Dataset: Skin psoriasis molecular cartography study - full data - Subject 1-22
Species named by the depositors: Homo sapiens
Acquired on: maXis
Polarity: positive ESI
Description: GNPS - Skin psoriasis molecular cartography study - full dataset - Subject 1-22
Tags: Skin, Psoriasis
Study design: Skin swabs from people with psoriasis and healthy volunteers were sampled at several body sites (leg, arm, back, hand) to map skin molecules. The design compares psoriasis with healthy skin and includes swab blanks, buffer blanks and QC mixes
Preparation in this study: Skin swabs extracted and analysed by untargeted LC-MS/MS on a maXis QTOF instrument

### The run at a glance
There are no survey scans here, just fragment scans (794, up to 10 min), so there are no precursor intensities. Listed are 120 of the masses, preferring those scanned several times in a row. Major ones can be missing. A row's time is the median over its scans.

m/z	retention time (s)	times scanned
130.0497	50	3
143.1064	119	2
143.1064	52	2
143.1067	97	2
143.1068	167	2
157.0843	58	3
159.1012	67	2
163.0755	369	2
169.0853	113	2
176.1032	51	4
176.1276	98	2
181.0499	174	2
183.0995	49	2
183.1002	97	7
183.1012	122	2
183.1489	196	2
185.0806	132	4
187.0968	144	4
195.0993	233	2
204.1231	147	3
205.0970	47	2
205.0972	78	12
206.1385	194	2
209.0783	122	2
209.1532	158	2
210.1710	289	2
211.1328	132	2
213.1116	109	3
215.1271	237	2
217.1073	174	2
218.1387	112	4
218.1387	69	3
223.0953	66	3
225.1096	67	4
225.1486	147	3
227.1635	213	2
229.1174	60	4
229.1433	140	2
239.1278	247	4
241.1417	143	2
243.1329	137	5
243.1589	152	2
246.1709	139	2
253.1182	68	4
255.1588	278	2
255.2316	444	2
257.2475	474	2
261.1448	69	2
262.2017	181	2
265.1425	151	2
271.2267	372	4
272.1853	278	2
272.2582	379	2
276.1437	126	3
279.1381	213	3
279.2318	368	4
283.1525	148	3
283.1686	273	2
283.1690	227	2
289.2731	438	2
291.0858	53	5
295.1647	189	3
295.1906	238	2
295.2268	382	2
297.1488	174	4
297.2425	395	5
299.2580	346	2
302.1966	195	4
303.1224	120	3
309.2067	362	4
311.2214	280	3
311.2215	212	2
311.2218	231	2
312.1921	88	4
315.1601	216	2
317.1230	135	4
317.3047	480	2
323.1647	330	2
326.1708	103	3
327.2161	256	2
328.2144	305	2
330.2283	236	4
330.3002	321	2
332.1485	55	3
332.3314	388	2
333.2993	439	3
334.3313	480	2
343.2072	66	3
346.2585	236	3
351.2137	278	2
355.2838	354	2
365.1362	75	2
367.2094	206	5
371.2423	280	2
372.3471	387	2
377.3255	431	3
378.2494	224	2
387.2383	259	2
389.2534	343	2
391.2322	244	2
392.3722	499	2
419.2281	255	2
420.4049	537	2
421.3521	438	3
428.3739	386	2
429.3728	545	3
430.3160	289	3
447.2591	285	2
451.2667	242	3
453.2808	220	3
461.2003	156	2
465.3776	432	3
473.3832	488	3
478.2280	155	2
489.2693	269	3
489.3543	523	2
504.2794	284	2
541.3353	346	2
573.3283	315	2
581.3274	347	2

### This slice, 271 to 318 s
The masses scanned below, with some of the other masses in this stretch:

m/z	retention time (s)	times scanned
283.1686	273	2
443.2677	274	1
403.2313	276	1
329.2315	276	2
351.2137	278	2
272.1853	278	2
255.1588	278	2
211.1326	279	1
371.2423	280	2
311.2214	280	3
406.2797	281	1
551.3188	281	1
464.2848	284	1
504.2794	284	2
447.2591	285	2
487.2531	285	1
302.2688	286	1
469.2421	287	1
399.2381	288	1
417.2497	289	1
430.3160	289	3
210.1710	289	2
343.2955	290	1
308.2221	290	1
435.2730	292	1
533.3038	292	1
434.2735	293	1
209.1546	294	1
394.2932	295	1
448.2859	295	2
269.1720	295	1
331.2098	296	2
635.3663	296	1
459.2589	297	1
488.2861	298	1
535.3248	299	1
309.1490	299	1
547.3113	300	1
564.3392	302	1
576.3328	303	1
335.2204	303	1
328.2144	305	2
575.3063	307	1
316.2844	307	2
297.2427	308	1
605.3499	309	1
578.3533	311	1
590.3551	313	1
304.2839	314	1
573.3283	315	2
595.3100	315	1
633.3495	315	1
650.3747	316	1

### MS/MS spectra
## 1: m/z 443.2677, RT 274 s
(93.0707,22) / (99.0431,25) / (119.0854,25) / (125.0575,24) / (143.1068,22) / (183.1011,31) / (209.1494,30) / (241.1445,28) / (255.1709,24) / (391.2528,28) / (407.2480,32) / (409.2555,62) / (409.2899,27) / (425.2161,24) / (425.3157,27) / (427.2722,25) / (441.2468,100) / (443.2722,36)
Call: Mass differences fit 2 H2O to 407.2480. By mass alone: 119.0854 C9H11+, 93.0707 C7H9+. Formula: undetermined. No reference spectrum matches.

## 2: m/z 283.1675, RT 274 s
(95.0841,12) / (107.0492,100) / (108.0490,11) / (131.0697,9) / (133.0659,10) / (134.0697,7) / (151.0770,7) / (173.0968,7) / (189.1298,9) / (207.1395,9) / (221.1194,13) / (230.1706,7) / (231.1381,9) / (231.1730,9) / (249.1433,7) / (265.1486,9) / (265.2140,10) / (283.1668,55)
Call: Best ion formula, uncertain: C19H23O2+. This scan alone may not settle the call.
Fragment ions:
107.0492: C7H7O+
133.0659: C9H9O+
173.0968: C12H13O+
231.1381: C15H19O2+ (loss of C4H4)
283.1668: precursor

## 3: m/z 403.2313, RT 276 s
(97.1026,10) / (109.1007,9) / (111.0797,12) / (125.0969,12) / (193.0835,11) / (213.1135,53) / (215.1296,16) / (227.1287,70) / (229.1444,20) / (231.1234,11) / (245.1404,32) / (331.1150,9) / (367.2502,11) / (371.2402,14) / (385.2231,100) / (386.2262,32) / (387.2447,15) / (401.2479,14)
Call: By mass alone: 125.0969 C8H13O+, 109.1007 C8H13+. Tentative formulas, best first: C19H32N4NaO4+, score 0.08. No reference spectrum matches.

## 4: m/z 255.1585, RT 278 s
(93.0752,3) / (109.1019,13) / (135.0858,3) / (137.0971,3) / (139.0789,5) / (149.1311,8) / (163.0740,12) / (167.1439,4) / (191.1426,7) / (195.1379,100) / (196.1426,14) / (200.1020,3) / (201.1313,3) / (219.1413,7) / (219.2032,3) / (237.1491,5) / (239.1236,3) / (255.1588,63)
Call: Ion C14H23O4+, likely [M+H]+ of C14H22O4; structure open.
Fragment ions:
109.1019: C8H13+
149.1311: C11H17+
191.1426: C13H19O+ (loss of CH2O2 + H2O)
195.1379: C12H19O2+ (loss of C2H4O2)
237.1491: C14H21O3+ (loss of H2O)
255.1588: precursor

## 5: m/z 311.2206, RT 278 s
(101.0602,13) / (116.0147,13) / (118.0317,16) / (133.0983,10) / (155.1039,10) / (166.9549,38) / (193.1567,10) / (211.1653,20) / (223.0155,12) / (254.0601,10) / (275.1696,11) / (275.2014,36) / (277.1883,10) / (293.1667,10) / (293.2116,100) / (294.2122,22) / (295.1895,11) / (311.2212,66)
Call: Ion C18H31O4+, likely [M+H]+ of C18H30O4; structure open.

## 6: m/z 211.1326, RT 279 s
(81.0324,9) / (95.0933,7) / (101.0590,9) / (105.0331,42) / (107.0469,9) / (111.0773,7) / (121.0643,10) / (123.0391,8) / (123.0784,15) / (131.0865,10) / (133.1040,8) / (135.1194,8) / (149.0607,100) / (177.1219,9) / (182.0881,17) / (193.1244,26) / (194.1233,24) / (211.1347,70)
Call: Tentative formulas, best first: C12H19O3+, score 0.85. The first would be C12H18O3 as [M+H]+. If C12H19O3+: fragments: 149.0607 C9H9O2+, 131.0865 C10H11+, 121.0643 C8H9O+, 105.0331 C7H5O+, 101.0590 C5H9O2+, 81.0324 C5H5O+. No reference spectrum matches.

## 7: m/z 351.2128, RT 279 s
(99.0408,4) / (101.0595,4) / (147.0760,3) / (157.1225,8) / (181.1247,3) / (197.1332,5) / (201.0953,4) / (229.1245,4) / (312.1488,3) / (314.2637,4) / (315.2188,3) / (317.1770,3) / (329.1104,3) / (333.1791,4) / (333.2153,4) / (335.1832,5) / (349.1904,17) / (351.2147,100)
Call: Composition C18H32NaO5+; not identified further. This ion alone may not settle the call.

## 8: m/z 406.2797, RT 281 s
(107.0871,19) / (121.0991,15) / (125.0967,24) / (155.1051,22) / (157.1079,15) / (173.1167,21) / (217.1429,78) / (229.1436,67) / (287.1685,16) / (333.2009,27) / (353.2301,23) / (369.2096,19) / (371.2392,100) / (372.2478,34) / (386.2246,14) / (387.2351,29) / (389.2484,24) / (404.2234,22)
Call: By mass alone: 125.0967 C8H13O+. Formula: undetermined. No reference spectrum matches.

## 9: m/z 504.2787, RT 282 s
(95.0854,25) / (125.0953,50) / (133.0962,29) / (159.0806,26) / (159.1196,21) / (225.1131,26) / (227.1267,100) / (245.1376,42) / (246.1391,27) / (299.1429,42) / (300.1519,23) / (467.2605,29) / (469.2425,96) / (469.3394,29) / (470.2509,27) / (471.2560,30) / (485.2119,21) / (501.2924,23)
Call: Tentatively Mycalamide A, C=C1CC(OC)(C(O)C(=O)NC2OCOC3C2OC(CC(O)CO)C(C)(C)C3OC)OC(C)C1C or a related isomer (C24H41NO10, [M+H]+).
Fragment ions:
95.0854: C7H11+
125.0953: C8H13O+
159.0806: C11H11O+
225.1131: C12H17O4+
227.1267: C12H19O4+
245.1376: C12H21O5+
246.1391: C19H18+•
469.2425: C24H37O9+ (loss of H2O + NH3)
470.2509: C24H38O9+•
Ranked candidates for C24H41NO10 [M+H]+:
Mycalamide A, C=C1CC(OC)(C(O)C(=O)NC2OCOC3C2OC(CC(O)CO)C(C)(C)C3OC)OC(C)C1C: 0.43
none of these: 0.57

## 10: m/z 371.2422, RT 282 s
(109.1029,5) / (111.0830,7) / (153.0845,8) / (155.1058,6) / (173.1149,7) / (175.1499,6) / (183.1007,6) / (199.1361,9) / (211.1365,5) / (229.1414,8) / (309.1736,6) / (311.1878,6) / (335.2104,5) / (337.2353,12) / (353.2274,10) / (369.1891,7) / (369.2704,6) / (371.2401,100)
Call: Best ion formula, uncertain: C20H35O6+.

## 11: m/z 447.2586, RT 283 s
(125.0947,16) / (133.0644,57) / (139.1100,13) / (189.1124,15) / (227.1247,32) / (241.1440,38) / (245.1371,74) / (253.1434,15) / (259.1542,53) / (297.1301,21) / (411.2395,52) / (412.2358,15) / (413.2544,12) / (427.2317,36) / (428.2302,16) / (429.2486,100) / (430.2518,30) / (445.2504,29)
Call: Best ion formula, uncertain: C22H39O9+.
Fragment ions:
133.0644: C9H9O+
189.1124: C9H17O4+
241.1440: C13H21O4+
245.1371: C12H21O5+
253.1434: C14H21O4+
259.1542: C13H23O5+
411.2395: C22H35O7+ (loss of 2 H2O)
429.2486: C22H37O8+ (loss of H2O)

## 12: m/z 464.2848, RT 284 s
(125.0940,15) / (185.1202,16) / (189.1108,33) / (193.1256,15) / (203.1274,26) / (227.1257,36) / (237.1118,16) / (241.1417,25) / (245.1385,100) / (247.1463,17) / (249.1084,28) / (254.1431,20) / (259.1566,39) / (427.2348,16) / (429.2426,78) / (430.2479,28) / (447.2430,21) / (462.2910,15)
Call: Best ion formula, uncertain: C22H42NO9+. This ion alone may not settle the call.

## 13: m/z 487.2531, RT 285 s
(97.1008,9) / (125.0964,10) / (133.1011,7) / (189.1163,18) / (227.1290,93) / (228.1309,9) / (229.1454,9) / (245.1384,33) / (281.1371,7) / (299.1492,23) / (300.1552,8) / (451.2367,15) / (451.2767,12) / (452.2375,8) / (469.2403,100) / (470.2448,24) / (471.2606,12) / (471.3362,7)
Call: Appears at about the same time as scan 9, and together they fit one molecule, C24H41NO10, as [M+H]+ there and [M+H-NH3]+ here. From this scan alone: Mass differences fit H2O to 469.2403, HCl to 451.2767. By mass alone: 133.1011 C10H13+, 97.1008 C7H13+. Formula: undetermined. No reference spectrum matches.

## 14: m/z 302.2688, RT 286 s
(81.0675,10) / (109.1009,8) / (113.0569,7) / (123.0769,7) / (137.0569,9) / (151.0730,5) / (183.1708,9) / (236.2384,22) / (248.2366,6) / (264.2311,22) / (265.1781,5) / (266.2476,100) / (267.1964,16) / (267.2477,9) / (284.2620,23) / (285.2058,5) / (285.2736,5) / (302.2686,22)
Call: Ion C17H36NO3+, likely [M+H]+ of C17H35NO3; structure open.
Fragment ions:
109.1009: C8H13+
236.2384: C16H30N+
248.2366: C17H30N+ (loss of 3 H2O)
266.2476: C17H32NO+ (loss of 2 H2O)
302.2686: precursor
Ranked candidates for C17H35NO3 [M+H]+:
2-(1-hydroxytridecyl)pyrrolidine-3,4-diol, CCCCCCCCCCCCC(O)C1NCC(O)C1O: 0.05
2-dodecyl-5-(hydroxymethyl)pyrrolidine-3,4-diol, CCCCCCCCCCCCC1NC(CO)C(O)C1O: 0.05
2-(hydroxymethyl)-6-undecylpiperidine-3,4-diol, CCCCCCCCCCCC1CC(O)C(O)C(CO)N1: 0.03
none of these: 0.87

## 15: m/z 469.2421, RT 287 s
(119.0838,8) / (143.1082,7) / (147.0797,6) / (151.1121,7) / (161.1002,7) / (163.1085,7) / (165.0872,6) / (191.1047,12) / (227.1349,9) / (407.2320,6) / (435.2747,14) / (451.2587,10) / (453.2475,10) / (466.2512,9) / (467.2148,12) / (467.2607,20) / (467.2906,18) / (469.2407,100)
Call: Composition C22H38NaO9+; not identified further. This ion alone may not settle the call.

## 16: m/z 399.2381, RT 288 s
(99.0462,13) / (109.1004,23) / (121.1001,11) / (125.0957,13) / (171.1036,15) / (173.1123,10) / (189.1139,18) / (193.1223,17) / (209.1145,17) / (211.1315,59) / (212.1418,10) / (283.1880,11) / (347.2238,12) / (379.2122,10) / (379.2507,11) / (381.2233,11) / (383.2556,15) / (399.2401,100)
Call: Best ion formula, uncertain: C21H35O7+.

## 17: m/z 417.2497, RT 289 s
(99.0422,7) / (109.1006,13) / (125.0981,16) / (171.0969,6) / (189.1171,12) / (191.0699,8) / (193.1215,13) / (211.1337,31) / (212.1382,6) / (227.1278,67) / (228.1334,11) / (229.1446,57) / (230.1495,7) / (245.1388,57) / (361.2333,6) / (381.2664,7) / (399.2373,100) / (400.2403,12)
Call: Best ion formula, uncertain: C21H37O8+. This ion alone may not settle the call.
Fragment ions:
109.1006: C8H13+
191.0699: C11H11O3+
193.1215: C12H17O2+
211.1337: C12H19O3+
227.1278: C12H19O4+
229.1446: C12H21O4+
245.1388: C12H21O5+
399.2373: C21H35O7+ (loss of H2O)

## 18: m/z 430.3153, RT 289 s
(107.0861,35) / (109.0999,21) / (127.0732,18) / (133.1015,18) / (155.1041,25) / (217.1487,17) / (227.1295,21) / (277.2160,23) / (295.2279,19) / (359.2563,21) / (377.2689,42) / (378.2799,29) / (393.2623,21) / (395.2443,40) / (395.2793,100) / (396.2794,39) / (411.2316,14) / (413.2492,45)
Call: Mass differences fit H2O + NH3 to 395.2793. By mass alone: 133.1015 C10H13+, 107.0861 C8H11+. Formula: undetermined. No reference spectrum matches.

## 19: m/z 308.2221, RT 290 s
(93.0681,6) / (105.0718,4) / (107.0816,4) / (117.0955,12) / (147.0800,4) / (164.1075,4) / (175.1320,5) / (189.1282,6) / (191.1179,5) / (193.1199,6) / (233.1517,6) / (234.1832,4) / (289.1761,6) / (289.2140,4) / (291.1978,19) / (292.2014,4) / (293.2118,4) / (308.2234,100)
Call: Best ion formula, uncertain: C18H30NO3+.

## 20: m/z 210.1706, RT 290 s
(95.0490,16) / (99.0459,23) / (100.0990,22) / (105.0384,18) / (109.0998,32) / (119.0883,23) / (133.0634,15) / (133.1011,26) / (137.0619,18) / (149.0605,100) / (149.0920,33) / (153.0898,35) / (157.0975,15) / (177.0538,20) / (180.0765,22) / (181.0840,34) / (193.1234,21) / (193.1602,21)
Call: Formula: undetermined. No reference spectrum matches.

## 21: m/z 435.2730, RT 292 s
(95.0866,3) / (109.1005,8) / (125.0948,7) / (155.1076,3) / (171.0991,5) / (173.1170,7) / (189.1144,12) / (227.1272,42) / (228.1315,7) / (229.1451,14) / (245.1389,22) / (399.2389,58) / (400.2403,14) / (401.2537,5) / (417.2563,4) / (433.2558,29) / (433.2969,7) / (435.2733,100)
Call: By mass alone: 155.1076 C9H15O2+, 95.0866 C7H11+. Formula: undetermined. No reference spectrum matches.

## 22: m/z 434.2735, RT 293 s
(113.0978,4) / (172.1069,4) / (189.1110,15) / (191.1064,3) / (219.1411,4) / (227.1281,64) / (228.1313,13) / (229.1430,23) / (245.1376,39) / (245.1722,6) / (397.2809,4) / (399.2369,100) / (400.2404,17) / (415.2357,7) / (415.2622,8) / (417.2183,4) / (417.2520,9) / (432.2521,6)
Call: Best ion formula, uncertain: C21H40NO8+.
Fragment ions:
189.1110: C9H17O4+
227.1281: C12H19O4+
229.1430: C12H21O4+
245.1376: C12H21O5+
399.2369: C21H35O7+ (loss of H2O + NH3)

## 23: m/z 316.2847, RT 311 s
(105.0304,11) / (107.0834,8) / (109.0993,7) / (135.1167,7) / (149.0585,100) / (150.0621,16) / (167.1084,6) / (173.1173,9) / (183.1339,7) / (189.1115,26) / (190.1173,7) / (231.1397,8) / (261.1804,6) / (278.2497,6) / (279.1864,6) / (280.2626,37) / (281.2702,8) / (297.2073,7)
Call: Composition C18H38NO3+; not identified further.

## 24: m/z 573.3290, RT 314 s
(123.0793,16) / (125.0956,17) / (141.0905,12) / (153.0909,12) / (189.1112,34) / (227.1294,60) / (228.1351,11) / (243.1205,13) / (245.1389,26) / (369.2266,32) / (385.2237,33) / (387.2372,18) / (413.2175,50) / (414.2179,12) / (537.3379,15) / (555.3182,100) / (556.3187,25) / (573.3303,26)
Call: Best ion formula, uncertain: C29H49O11+. This ion alone may not settle the call.
Fragment ions:
123.0793: C8H11O+
125.0956: C8H13O+
141.0905: C8H13O2+
153.0909: C9H13O2+
189.1112: C9H17O4+
245.1389: C12H21O5+
369.2266: C20H33O6+
385.2237: C20H33O7+
387.2372: C20H35O7+
413.2175: C21H33O8+
555.3182: C29H47O10+ (loss of H2O)
573.3303: precursor

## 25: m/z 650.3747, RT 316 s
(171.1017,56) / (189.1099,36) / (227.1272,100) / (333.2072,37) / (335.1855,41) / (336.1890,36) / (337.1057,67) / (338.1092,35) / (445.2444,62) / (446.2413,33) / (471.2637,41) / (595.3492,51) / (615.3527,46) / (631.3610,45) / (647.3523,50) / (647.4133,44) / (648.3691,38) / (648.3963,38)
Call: Formula: undetermined. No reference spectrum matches.

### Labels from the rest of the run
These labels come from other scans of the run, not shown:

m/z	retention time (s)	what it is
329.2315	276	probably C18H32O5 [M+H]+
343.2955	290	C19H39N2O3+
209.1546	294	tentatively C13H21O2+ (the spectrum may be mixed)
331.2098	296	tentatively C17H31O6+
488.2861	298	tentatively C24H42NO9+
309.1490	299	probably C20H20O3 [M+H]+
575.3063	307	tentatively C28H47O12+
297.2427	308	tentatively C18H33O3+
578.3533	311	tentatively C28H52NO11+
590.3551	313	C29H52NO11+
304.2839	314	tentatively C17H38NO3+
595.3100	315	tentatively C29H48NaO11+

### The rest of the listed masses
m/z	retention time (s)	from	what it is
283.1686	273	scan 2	tentatively C19H23O2+
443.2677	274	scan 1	not assigned
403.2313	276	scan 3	not assigned
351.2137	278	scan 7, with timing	probably [M+Na]+ of the molecule that gives 329.2315 (C18H32O5)
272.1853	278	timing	probably [M+NH4]+ of the molecule that gives 255.1588 (C14H22O4)
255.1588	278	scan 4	probably C14H22O4 [M+H]+
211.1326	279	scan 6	not assigned
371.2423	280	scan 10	tentatively C20H35O6+
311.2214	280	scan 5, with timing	probably [M+H-H2O]+ of the molecule that gives 329.2315 (C18H32O5)
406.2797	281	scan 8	not assigned
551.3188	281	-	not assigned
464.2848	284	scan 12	tentatively C22H42NO9+
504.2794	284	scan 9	tentatively Mycalamide A or an isomer, C24H41NO10 [M+H]+
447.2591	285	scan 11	tentatively C22H39O9+
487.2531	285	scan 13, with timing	probably [M+H-NH3]+ of the molecule that gives 504.2794 (tentatively Mycalamide A or an isomer)
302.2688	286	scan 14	probably C17H35NO3 [M+H]+
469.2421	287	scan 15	probably C22H38NaO9+
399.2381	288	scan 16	tentatively C21H35O7+
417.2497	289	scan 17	tentatively C21H37O8+
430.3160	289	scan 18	not assigned
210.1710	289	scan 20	not assigned
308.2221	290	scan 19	tentatively C18H30NO3+
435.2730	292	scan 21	not assigned
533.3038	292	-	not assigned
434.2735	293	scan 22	tentatively C21H40NO8+
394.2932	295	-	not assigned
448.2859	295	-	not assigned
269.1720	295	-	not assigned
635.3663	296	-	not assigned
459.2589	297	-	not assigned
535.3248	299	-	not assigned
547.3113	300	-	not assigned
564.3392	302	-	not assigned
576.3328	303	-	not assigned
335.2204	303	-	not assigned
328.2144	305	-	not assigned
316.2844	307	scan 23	probably C18H38NO3+
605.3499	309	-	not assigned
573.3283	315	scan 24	tentatively C29H49O11+
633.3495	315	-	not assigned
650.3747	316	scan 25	not assigned

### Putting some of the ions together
- At 276 s, 3 masses probably come from one molecule, C18H32O5: 329.2315 [M+H]+, 351.2137 [M+Na]+ and 311.2214 [M+H-H2O]+.
- At 278 s, 2 masses probably come from one molecule, C14H22O4: 255.1588 [M+H]+ and 272.1853 [M+NH4]+.
- At 284 s, 2 masses probably come from one molecule, tentatively Mycalamide A or an isomer (C24H41NO10): 504.2794 [M+H]+ and 487.2531 [M+H-NH3]+.